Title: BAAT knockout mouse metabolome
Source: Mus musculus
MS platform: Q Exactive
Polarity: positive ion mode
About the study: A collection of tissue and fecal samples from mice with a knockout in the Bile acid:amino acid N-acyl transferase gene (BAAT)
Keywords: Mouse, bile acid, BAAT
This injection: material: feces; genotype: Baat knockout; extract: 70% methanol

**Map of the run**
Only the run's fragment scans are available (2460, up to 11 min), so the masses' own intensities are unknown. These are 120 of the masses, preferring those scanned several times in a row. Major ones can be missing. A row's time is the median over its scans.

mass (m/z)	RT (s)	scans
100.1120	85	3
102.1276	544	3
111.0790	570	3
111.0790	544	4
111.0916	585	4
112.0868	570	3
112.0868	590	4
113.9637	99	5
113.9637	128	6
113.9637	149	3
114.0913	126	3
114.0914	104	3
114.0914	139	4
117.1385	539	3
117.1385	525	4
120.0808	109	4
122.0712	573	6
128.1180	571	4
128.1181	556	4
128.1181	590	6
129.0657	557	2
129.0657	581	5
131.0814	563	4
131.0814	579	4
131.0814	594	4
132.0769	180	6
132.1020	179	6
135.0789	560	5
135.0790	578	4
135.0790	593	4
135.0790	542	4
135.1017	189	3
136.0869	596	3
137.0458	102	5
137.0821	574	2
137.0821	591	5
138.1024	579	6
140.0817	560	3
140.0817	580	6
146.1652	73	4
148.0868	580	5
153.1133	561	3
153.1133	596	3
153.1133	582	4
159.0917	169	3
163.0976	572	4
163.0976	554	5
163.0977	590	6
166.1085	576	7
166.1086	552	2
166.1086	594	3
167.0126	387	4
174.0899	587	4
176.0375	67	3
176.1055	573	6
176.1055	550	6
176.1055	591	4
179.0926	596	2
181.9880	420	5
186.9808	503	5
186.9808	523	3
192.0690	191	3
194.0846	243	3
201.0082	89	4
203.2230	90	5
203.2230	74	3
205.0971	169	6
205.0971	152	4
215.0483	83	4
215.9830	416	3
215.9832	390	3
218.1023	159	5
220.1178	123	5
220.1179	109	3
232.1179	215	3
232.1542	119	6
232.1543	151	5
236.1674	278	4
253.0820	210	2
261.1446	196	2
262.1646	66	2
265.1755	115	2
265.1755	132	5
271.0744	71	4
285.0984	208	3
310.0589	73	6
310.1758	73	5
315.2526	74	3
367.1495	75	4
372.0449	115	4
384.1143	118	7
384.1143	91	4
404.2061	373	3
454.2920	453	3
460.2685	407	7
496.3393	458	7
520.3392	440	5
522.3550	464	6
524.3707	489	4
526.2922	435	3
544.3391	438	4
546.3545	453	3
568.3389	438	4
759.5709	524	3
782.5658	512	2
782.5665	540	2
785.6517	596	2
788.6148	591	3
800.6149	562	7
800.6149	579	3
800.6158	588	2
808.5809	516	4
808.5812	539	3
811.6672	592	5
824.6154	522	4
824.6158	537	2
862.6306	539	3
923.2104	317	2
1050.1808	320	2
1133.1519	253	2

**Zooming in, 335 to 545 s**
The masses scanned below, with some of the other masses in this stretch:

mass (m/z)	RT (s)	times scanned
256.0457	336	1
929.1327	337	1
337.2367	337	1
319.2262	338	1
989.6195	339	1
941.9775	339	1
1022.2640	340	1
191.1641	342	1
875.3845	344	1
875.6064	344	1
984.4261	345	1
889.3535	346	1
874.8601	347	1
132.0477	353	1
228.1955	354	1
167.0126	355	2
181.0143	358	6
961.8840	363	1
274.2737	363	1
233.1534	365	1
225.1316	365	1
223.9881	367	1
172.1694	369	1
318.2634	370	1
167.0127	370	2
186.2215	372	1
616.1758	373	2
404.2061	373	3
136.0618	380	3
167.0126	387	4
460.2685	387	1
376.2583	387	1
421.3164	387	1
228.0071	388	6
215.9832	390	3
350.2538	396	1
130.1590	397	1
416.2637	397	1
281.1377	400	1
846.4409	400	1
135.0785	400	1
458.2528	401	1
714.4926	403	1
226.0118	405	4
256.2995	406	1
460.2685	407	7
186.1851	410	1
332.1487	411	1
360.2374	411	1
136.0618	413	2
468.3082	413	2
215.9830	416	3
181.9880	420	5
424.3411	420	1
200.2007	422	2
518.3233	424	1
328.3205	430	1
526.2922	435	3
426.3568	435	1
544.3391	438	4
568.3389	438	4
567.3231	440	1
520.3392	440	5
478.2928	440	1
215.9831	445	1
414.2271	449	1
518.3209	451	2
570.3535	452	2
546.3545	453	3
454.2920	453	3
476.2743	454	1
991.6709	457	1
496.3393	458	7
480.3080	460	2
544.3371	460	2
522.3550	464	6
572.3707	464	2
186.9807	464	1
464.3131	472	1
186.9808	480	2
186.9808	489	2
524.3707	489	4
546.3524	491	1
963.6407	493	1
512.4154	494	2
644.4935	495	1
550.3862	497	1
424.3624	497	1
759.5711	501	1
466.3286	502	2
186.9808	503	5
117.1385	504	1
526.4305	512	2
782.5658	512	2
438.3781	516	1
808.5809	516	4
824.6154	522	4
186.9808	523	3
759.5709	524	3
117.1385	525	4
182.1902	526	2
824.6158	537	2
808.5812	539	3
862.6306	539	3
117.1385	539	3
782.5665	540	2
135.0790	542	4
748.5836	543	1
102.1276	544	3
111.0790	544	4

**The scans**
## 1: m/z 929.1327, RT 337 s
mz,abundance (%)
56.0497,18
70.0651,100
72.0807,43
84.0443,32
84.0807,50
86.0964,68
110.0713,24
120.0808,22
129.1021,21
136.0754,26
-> Low-mass fragments fit 110.0713 C5H8N3+, 86.0964 C5H12N+, 84.0807 C5H10N+, 84.0443 C4H6NO+, 72.0807 C4H10N+, 70.0651 C4H8N+, 56.0497 C3H6N+. Possible markers: 110.0713 (histidine immonium), 86.0964 (leucine or isoleucine immonium), 84.0807 (lysine or pipecolate immonium).

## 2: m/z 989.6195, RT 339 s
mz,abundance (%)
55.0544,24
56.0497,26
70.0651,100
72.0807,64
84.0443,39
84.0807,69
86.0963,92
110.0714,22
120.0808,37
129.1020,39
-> Low-mass fragments fit 110.0714 C5H8N3+, 86.0963 C5H12N+, 84.0807 C5H10N+, 84.0443 C4H6NO+, 72.0807 C4H10N+, 70.0651 C4H8N+, 56.0497 C3H6N+, 55.0544 C4H7+. Possible markers: 110.0714 (histidine immonium), 86.0963 (leucine or isoleucine immonium), 84.0807 (lysine or pipecolate immonium).

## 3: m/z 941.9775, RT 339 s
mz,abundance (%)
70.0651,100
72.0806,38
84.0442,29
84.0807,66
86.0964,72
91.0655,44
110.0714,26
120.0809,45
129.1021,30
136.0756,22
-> Low-mass fragments fit 110.0714 C5H8N3+, 86.0964 C5H12N+, 84.0807 C5H10N+, 84.0442 C4H6NO+, 72.0806 C4H10N+, 70.0651 C4H8N+. Possible markers: 110.0714 (histidine immonium), 86.0964 (leucine or isoleucine immonium), 84.0807 (lysine or pipecolate immonium).

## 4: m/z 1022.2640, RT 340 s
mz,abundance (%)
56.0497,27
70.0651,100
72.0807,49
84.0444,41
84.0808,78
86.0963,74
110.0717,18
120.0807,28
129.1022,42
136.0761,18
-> Low-mass fragments fit 86.0963 C5H12N+, 84.0808 C5H10N+, 84.0444 C4H6NO+, 72.0807 C4H10N+, 70.0651 C4H8N+, 56.0497 C3H6N+. Possible markers: 86.0963 (leucine or isoleucine immonium), 84.0808 (lysine or pipecolate immonium), 84.0444 (glutamate or glutamine fragment).

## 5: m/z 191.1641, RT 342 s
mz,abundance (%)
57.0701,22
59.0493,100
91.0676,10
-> C10H23O3+; most likely C10H22O3 as [M+H]+. No structure assigned. Confidence 0.92.
Possible structures for C10H22O3 [M+H]+ (probability): 3-(3-butoxypropoxy)propan-1-ol, CCCCOCCCOCCCO (in silico): 13% | 3-[3-(2-methylpropoxy)propoxy]propan-1-ol, CC(C)COCCCOCCCO: 6% | 1-(1-butoxypropan-2-yloxy)propan-2-ol, CCCCOCC(C)OCC(C)O: 3% | something else: 78%
Peak assignments: 59.0493 C3H7O+ (C7H16O2 lost) | 57.0701 C4H9+ (C6H14O3 lost)

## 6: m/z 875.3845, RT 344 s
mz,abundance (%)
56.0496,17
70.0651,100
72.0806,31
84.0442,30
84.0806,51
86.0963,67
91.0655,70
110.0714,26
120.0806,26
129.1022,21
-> Low-mass fragments fit 110.0714 C5H8N3+, 86.0963 C5H12N+, 84.0806 C5H10N+, 84.0442 C4H6NO+, 72.0806 C4H10N+, 70.0651 C4H8N+, 56.0496 C3H6N+. Possible markers: 110.0714 (histidine immonium), 86.0963 (leucine or isoleucine immonium), 84.0806 (lysine or pipecolate immonium).

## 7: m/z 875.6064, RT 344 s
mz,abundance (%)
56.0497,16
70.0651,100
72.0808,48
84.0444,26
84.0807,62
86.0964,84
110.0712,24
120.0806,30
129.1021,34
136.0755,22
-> Low-mass fragments fit 110.0712 C5H8N3+, 86.0964 C5H12N+, 84.0807 C5H10N+, 84.0444 C4H6NO+, 72.0808 C4H10N+, 70.0651 C4H8N+, 56.0497 C3H6N+. Possible markers: 110.0712 (histidine immonium), 86.0964 (leucine or isoleucine immonium), 84.0807 (lysine or pipecolate immonium).

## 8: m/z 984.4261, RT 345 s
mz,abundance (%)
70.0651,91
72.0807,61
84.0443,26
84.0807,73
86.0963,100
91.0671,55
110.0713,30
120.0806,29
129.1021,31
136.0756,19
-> Low-mass fragments fit 110.0713 C5H8N3+, 86.0963 C5H12N+, 84.0807 C5H10N+, 84.0443 C4H6NO+, 72.0807 C4H10N+, 70.0651 C4H8N+. Possible markers: 110.0713 (histidine immonium), 86.0963 (leucine or isoleucine immonium), 84.0807 (lysine or pipecolate immonium).

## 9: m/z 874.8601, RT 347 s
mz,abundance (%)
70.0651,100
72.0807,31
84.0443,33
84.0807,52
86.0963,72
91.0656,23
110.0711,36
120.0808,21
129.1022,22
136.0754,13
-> Low-mass fragments fit 110.0711 C5H8N3+, 86.0963 C5H12N+, 84.0807 C5H10N+, 84.0443 C4H6NO+, 72.0807 C4H10N+, 70.0651 C4H8N+. Possible markers: 110.0711 (histidine immonium), 86.0963 (leucine or isoleucine immonium), 84.0807 (lysine or pipecolate immonium).

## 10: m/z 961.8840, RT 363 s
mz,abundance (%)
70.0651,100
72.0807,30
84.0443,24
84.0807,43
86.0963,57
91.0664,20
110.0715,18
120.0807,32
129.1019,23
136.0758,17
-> Low-mass fragments fit 110.0715 C5H8N3+, 86.0963 C5H12N+, 84.0807 C5H10N+, 84.0443 C4H6NO+, 72.0807 C4H10N+, 70.0651 C4H8N+. Possible markers: 110.0715 (histidine immonium), 86.0963 (leucine or isoleucine immonium), 84.0807 (lysine or pipecolate immonium).

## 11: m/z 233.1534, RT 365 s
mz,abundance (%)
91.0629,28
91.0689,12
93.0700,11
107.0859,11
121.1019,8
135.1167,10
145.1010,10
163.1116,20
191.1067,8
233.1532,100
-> Best ion formula, uncertain: C15H21O2+. Confidence 0.68.
Peak assignments: 233.1532 C15H21O2+ precursor | 191.1067 C12H15O2+ (C3H6 lost) | 163.1116 C11H15O+ (C4H6O lost) | 145.1010 C11H13+ (C4H8O2 lost) | 135.1167 C10H15+ (C5H6O2 lost) | 121.1019 C9H13+ (C6H8O2 lost) | 107.0859 C8H11+ (C7H10O2 lost) | 93.0700 C7H9+ (C8H12O2 lost)

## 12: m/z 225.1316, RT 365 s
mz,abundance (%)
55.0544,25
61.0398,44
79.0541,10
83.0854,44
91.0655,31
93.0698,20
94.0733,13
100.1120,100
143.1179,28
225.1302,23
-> Low-mass fragments fit 143.1179 C7H15N2O+, 100.1120 C6H14N+, 93.0698 C7H9+, 83.0854 C6H11+, 79.0541 C6H7+, 55.0544 C4H7+.

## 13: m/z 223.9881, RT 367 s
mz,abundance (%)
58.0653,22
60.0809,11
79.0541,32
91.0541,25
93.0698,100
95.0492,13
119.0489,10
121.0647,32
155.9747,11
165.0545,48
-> Likely inorganic or metal-containing ion. This scan alone may not settle the call. Confidence 0.78.

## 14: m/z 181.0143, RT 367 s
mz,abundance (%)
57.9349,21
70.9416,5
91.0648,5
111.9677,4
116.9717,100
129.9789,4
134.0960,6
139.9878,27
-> Likely inorganic or metal-containing ion. Confidence 0.80.

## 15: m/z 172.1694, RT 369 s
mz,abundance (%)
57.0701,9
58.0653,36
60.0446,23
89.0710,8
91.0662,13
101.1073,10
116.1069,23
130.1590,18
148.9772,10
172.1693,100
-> [M+H]+ of C10H21NO; best candidate, uncertain: N,N-Dibutylacetamide, CCCCN(CCCC)C(C)=O. Confidence 0.60.
Possible structures for C10H21NO [M+H]+ (probability): N,N-Dibutylacetamide, CCCCN(CCCC)C(C)=O: 60% | something else: 40%
Peak assignments: 172.1693 C10H22NO+ precursor | 130.1590 C8H20N+ (C2H2O lost) | 116.1069 C6H14NO+ (C4H8 lost) | 60.0446 C2H6NO+ (C8H16 lost) | 58.0653 C3H8N+ (C7H14O lost) | 57.0701 C4H9+ (C6H13NO lost)

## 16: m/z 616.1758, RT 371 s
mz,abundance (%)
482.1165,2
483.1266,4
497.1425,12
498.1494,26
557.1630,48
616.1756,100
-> Ranked ion formulas (unconfirmed): C24H36NNaO14P+ 0.38.

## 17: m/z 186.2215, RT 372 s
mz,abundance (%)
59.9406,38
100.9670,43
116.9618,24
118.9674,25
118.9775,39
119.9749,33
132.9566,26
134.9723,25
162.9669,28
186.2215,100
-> Ion formula C12H28N+; adduct and structure open. Much of the strong signal is not assigned to this ion.

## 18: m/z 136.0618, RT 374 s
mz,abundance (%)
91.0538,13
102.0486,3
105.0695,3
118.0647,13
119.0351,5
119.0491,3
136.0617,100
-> Ion formula C5H6N5+; adduct and structure open.

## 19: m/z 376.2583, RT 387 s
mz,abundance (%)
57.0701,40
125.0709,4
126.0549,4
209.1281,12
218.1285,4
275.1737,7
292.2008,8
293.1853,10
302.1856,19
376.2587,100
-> Likely CC(C)(C)C(=O)Nc1cc(NC(=O)C(C)(C)C)cc(NC(=O)C(C)(C)C)c1 (C21H33N3O3, [M+H]+). Confidence 0.75. Likely class: Benzene and substituted derivatives.
Possible structures for C21H33N3O3 [M+H]+ (probability): CC(C)(C)C(=O)Nc1cc(NC(=O)C(C)(C)C)cc(NC(=O)C(C)(C)C)c1: 75% | something else: 25%
Peak assignments: 376.2587 C21H34N3O3+ precursor | 302.1856 C17H24N3O2+ (C4H10O lost) | 293.1853 C16H25N2O3+ (C5H9N lost) | 292.2008 C16H26N3O2+ (piece *Nc1cc(NC(=O)C(C)(C)C)cc(NC(=O)C(C)(C)C)c1) | 218.1285 C12H16N3O+ (C9H18O2 lost) | 209.1281 C11H17N2O2+ (C10H17NO lost) | 126.0549 C6H8NO2+ | 125.0709 C6H9N2O+ | 57.0701 C4H9+ (piece *C(C)(C)C)

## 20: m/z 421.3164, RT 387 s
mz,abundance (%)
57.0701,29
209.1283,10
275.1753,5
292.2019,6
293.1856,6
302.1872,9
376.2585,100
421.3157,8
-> Best ion formula, uncertain: C23H41N4O3+. Confidence 0.67.
Peak assignments: 421.3157 C23H41N4O3+ precursor | 376.2585 C21H34N3O3+ (C2H7N lost) | 293.1856 C16H25N2O3+ (C7H16N2 lost) | 292.2019 C16H26N3O2+ (C7H15NO lost) | 275.1753 C16H23N2O2+ (C7H18N2O lost) | 209.1283 C11H17N2O2+ | 57.0701 C4H9+

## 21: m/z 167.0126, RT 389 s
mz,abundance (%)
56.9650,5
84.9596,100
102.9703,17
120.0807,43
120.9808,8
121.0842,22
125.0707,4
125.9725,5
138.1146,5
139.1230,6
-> Likely calcium adduct ion: CaC5H7N2O2+. Confidence 0.86.

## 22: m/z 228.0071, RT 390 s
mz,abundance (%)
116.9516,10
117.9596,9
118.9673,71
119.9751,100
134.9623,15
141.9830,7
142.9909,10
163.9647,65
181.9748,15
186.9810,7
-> Likely inorganic or metal-containing ion. Confidence 0.80.

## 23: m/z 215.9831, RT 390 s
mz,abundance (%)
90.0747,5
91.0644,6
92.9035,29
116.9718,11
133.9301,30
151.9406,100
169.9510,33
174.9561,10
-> Likely inorganic or metal-containing ion. Confidence 0.80.

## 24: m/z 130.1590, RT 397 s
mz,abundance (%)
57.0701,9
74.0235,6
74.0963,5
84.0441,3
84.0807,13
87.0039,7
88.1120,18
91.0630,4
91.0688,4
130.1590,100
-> Ion formula C8H20N+; adduct and structure open. Possibly formed in the source.

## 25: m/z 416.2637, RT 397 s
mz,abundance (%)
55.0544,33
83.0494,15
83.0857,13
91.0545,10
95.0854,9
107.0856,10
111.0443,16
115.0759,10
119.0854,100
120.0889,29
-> Best ion formula, uncertain: C21H38NO7+. Confidence 0.51.
Peak assignments: 119.0854 C9H11+ | 115.0759 C6H11O2+ | 111.0443 C6H7O2+ | 107.0856 C8H11+ | 95.0854 C7H11+ | 91.0545 C7H7+ | 83.0857 C6H11+ | 83.0494 C5H7O+ | 55.0544 C4H7+

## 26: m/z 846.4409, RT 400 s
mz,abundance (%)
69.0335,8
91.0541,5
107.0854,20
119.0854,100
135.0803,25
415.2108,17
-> [2M+NH4]+ of C24H30O6; a weak lead is Eplerenone, COC(=O)C1CC2=CC(=O)CCC2(C)C23OC2CC2(C)C(CCC24CCC(=O)O4)C13 or something close to it. This ion alone may not settle the call. Confidence 0.52.
Peak assignments: 415.2108 C24H31O6+ | 135.0803 C9H11O+ | 119.0854 C9H11+ | 107.0854 C8H11+ | 91.0541 C7H7+ | 69.0335 C4H5O+

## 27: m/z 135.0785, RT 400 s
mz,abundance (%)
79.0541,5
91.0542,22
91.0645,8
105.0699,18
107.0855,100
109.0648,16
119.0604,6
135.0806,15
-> C9H11O+; most likely C9H10O as [M+H]+. No structure assigned. Confidence 0.86.
Possible structures for C9H10O [M+H]+ (probability): Cinnamic alcohol, OCC=Cc1ccccc1: 27% | 2,4-Dimethylbenzaldehyde, Cc1ccc(C=O)c(C)c1: 11% | 2-but-1-en-3-yn-2-ylpent-2-enal, C#CC(=C)C(C=O)=CCC: 3% | something else: 59%
Peak assignments: 135.0806 C9H11O+ precursor | 109.0648 C7H9O+ (C2H2 lost) | 107.0855 C8H11+ (CO lost) | 105.0699 C8H9+ (CH2O lost) | 91.0542 C7H7+ (C2H4O lost) | 79.0541 C6H7+ (C3H4O lost)

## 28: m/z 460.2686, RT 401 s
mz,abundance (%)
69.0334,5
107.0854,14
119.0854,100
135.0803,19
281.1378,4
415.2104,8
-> Best ion formula, uncertain: C26H38NO6+. This scan alone may not settle the call. Confidence 0.69.
Peak assignments: 415.2104 C24H31O6+ (C2H7N lost) | 281.1378 C15H21O5+ (C11H17NO lost) | 135.0803 C9H11O+ | 119.0854 C9H11+ | 107.0854 C8H11+ | 69.0334 C4H5O+

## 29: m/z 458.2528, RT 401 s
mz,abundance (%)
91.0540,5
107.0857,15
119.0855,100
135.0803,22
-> Ranked ion formulas (unconfirmed): C26H36NO6+ 0.81. Assuming C26H36NO6+: fragments: 135.0803 C9H11O+, 119.0855 C9H11+, 107.0857 C8H11+, 91.0540 C7H7+.

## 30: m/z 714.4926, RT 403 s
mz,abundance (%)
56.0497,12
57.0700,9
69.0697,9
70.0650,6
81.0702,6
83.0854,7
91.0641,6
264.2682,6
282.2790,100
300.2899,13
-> Ranked ion formulas (unconfirmed): C42H68NO8+ 0.60. If right, neutral C42H67NO8, [M+H]+. Assuming C42H68NO8+: assigned ions: 300.2899 C18H38NO2+, 282.2790 C18H36NO+, 264.2682 C18H34N+, 83.0854 C6H11+, 81.0702 C6H9+, 70.0650 C4H8N+, 69.0697 C5H9+, 57.0700 C4H9+, 56.0497 C3H6N+.

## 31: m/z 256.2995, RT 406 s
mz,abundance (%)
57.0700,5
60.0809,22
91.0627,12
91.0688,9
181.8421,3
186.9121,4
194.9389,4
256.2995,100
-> Ion formula C17H38N+; adduct and structure open.

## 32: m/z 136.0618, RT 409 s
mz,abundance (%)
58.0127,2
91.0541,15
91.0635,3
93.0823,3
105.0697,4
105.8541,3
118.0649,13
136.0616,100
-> Best ion formula, uncertain: C5H6N5+.

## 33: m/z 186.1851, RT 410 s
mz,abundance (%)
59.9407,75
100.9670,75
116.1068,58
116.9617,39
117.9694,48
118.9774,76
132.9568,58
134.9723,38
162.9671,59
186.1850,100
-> C11H24NO+; most likely C11H23NO as [M+H]+. No structure assigned. Much of the strong signal is not assigned to this ion.

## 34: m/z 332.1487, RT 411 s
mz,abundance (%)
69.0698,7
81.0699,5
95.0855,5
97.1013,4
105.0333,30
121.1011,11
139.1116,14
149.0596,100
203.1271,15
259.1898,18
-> Likely Diethylene glycol dibenzoate, O=C(OCCOCCOC(=O)c1ccccc1)c1ccccc1 (C18H18O5, [M+NH4]+). Confidence 0.86. Likely class: Benzene and substituted derivatives.
Possible structures for C18H18O5 [M+NH4]+ (probability): Diethylene glycol dibenzoate, O=C(OCCOCCOC(=O)c1ccccc1)c1ccccc1: 86% | 1-(1-benzoyloxyethoxy)ethyl benzoate, CC(OC(=O)c1ccccc1)OC(C)OC(=O)c1ccccc1: 4% | something else: 10%
Peak assignments: 149.0596 C9H9O2+ (piece *CCOC(=O)c1ccccc1) | 139.1116 C9H15O+ (C9H7NO4 lost) | 121.1011 C9H13+ | 105.0333 C7H5O+ benzoyl | 97.1013 C7H13+ | 95.0855 C7H11+ | 81.0699 C6H9+ | 69.0698 C5H9+

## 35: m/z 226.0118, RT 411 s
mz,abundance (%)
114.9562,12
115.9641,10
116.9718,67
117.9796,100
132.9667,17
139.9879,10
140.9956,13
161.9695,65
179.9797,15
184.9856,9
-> Likely inorganic or metal-containing ion. Confidence 0.80.

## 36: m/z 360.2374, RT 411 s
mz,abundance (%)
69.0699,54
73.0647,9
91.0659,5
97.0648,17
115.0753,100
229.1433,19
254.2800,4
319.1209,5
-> Best ion formula, uncertain: C18H34NO6+. Confidence 0.67.
Possible structures for C18H30O6 [M+NH4]+ (probability): 1,8,15-trioxacyclohenicosane-2,9,16-trione, O=C1CCCCCOC(=O)CCCCCOC(=O)CCCCCO1: 19% | CC1CCCC(=O)OC(C)CCCC(=O)OC(C)CCCC(=O)O1: 12% | something else: 69%
Peak assignments: 229.1433 C12H21O4+ (C6H13NO2 lost) | 115.0753 C6H11O2+ | 97.0648 C6H9O+ | 73.0647 C4H9O+ | 69.0699 C5H9+

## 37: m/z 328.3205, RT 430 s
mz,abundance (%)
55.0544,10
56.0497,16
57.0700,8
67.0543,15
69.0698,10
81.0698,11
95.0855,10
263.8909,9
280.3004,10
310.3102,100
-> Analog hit: SPB 17:1;O2 | [M+H]+ | delta +42.0470 | +C3H6. Ion C20H42NO2+, neutral C20H41NO2. Most simply C3H6 more (longer chain), position undetermined. The formula is firmer than the structure.
Peak assignments: 310.3102 C20H40NO+ (H2O lost) | 280.3004 C19H38N+ (CH4O2 lost) | 95.0855 C7H11+ | 81.0698 C6H9+ | 69.0698 C5H9+ | 67.0543 C5H7+ | 57.0700 C4H9+ | 56.0497 C3H6N+ | 55.0544 C4H7+

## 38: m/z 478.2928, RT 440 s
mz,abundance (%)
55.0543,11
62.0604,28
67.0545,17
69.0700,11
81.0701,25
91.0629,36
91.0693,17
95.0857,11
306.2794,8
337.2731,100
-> lysophosphatidylethanolamine; LPE 18:2; C23H44NO7P; [M+H]+. The chain is known only by its carbons and double bonds.
Peak assignments: 337.2731 C21H37O3+ (C2H8NO4P lost) | 306.2794 C20H36NO+ (C3H9O6P lost) | 95.0857 C7H11+ | 81.0701 C6H9+ | 69.0700 C5H9+ | 67.0545 C5H7+ | 62.0604 C2H8NO+ | 55.0543 C4H7+

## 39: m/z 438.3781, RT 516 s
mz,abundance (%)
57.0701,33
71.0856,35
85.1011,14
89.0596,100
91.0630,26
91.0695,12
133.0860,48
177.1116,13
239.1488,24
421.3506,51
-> C23H52NO6+; most likely C23H48O6 as [M+NH4]+. No structure assigned. Confidence 0.96. Likely class: Organooxygen compounds.
Peak assignments: 421.3506 C23H49O6+ (NH3 lost) | 239.1488 C10H23O6+ (C13H29N lost) | 85.1011 C6H13+ | 71.0856 C5H11+ | 57.0701 C4H9+

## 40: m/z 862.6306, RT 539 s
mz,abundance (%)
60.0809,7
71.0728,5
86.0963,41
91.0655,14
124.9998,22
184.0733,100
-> phosphatidylcholine; PC 42:6; C50H88NO8P; [M+H]+.
Peak assignments: 184.0733 C5H15NO4P+ | 124.9998 C2H6O4P+ | 86.0963 C5H12N+ | 60.0809 C3H10N+

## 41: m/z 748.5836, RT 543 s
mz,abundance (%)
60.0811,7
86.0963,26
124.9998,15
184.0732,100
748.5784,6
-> Fragments are those of a phosphatidylcholine. Mass fits PC 33:0, C41H82NO8P, as [M+H]+.
Peak assignments: 748.5784 C41H83NO8P+ precursor | 184.0732 C5H15NO4P+ | 124.9998 C2H6O4P+ | 86.0963 C5H12N+ | 60.0811 C3H10N+

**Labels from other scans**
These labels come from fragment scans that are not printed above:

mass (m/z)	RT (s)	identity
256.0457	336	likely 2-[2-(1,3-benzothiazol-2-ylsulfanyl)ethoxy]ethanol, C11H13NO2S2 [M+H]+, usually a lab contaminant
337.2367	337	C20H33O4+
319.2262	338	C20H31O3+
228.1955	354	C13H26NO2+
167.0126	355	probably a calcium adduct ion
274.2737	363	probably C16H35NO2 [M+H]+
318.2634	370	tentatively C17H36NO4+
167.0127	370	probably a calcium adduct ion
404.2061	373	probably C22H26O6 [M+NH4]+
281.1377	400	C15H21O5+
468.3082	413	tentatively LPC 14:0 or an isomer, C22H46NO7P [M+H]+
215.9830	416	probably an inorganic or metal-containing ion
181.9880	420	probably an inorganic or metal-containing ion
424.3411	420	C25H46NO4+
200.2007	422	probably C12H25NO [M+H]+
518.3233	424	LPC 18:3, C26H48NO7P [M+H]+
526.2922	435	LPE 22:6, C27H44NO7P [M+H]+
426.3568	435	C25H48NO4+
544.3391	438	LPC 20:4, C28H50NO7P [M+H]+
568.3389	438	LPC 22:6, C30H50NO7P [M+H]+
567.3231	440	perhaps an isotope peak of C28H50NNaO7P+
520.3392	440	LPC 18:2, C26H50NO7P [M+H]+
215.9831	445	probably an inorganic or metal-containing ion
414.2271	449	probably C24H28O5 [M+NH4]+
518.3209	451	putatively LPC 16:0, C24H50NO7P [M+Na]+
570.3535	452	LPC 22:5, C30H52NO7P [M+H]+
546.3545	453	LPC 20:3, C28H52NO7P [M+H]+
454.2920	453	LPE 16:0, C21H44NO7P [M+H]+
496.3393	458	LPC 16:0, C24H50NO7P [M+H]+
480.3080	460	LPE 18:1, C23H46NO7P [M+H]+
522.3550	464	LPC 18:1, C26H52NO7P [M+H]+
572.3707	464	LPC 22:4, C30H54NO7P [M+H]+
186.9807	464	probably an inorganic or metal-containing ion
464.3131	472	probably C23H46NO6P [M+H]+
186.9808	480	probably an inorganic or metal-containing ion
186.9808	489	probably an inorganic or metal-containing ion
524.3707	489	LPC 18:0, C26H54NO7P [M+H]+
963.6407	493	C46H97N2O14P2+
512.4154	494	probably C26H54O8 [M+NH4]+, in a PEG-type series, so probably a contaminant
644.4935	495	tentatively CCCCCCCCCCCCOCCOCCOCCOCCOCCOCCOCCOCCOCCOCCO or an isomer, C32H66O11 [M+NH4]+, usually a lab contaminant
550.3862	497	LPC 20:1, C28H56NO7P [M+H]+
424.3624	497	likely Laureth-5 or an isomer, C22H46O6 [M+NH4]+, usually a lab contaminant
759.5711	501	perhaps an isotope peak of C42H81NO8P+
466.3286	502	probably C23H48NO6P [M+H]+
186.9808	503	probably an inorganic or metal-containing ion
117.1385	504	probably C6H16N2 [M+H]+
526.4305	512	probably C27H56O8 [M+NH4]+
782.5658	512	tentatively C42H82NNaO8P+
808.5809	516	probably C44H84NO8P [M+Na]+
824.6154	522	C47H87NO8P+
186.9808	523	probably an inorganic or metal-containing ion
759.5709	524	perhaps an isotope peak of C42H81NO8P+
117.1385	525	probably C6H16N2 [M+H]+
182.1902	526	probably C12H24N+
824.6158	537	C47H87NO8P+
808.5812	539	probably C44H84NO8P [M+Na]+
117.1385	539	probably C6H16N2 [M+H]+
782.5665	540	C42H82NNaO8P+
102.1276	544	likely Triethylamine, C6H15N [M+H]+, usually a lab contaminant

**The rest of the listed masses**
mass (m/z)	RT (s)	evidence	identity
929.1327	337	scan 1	not assigned
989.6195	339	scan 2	not assigned
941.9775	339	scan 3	not assigned
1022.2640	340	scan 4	not assigned
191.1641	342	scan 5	probably C10H22O3 [M+H]+
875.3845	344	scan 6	not assigned
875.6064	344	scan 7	not assigned
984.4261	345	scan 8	not assigned
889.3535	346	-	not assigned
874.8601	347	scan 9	not assigned
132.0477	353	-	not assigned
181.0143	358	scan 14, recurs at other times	probably an inorganic or metal-containing ion (perhaps background, or a peak's tail)
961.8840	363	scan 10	not assigned
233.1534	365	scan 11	tentatively C15H21O2+
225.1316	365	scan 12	not assigned
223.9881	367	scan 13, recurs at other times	probably an inorganic or metal-containing ion (perhaps background, or a peak's tail)
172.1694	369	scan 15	tentatively N,N-Dibutylacetamide, C10H21NO [M+H]+, usually a lab contaminant
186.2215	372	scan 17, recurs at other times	probably C12H28N+ (the spectrum may be mixed) (perhaps background, or a peak's tail)
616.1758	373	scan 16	not assigned
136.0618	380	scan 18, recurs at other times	probably C5H6N5+ (perhaps background, or a peak's tail)
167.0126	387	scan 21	probably a calcium adduct ion
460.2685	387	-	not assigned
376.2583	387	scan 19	likely CC(C)(C)C(=O)Nc1cc(NC(=O)C(C)(C)C)cc(NC(=O)C(C)(C)C)c1, C21H33N3O3 [M+H]+, usually a lab contaminant
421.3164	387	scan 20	tentatively C23H41N4O3+
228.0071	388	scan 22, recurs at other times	probably an inorganic or metal-containing ion (perhaps background, or a peak's tail)
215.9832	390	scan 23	probably an inorganic or metal-containing ion
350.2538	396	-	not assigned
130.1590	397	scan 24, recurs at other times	probably C8H20N+ (perhaps background, or a peak's tail)
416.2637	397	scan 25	tentatively C21H38NO7+
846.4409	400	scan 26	tentatively Eplerenone or an isomer, C24H30O6 [2M+NH4]+
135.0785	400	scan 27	probably C9H10O [M+H]+
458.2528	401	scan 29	not assigned
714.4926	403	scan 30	not assigned
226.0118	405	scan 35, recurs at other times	probably an inorganic or metal-containing ion (perhaps background, or a peak's tail)
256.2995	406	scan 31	probably C17H38N+
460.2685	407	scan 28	tentatively C26H38NO6+
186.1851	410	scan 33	probably C11H23NO [M+H]+ (the spectrum may be mixed)
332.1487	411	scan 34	likely Diethylene glycol dibenzoate, C18H18O5 [M+NH4]+, usually a lab contaminant
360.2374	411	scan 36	tentatively C18H34NO6+
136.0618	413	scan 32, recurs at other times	tentatively C5H6N5+ (perhaps background, or a peak's tail)
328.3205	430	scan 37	probably C20H41NO2 [M+H]+
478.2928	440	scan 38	LPE 18:2, C23H44NO7P [M+H]+
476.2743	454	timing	probably [M+Na]+ of the molecule that gives 454.2920 (LPE 16:0)
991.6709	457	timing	probably [2M+H]+ of the molecule that gives 496.3393 (LPC 16:0)
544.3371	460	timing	probably [M+Na]+ of the molecule that gives 522.3550 (LPC 18:1)
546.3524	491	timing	probably [M+Na]+ of the molecule that gives 524.3707 (LPC 18:0)
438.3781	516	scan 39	probably C23H48O6 [M+NH4]+
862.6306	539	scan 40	PC 42:6, C50H88NO8P [M+H]+
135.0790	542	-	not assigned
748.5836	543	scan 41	PC 33:0, C41H82NO8P [M+H]+
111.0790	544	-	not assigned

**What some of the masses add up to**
- At 453 s, 2 masses probably come from one molecule, LPE 16:0 (C21H44NO7P): 454.2920 [M+H]+ and 476.2743 [M+Na]+.
- At 458 s, 2 masses probably come from one molecule, LPC 16:0 (C24H50NO7P): 496.3393 [M+H]+ and 991.6709 [2M+H]+.
- At 464 s, 2 masses probably come from one molecule, LPC 18:1 (C26H52NO7P): 522.3550 [M+H]+ and 544.3371 [M+Na]+.
- At 489 s, 2 masses probably come from one molecule, LPC 18:0 (C26H54NO7P): 524.3707 [M+H]+ and 546.3524 [M+Na]+.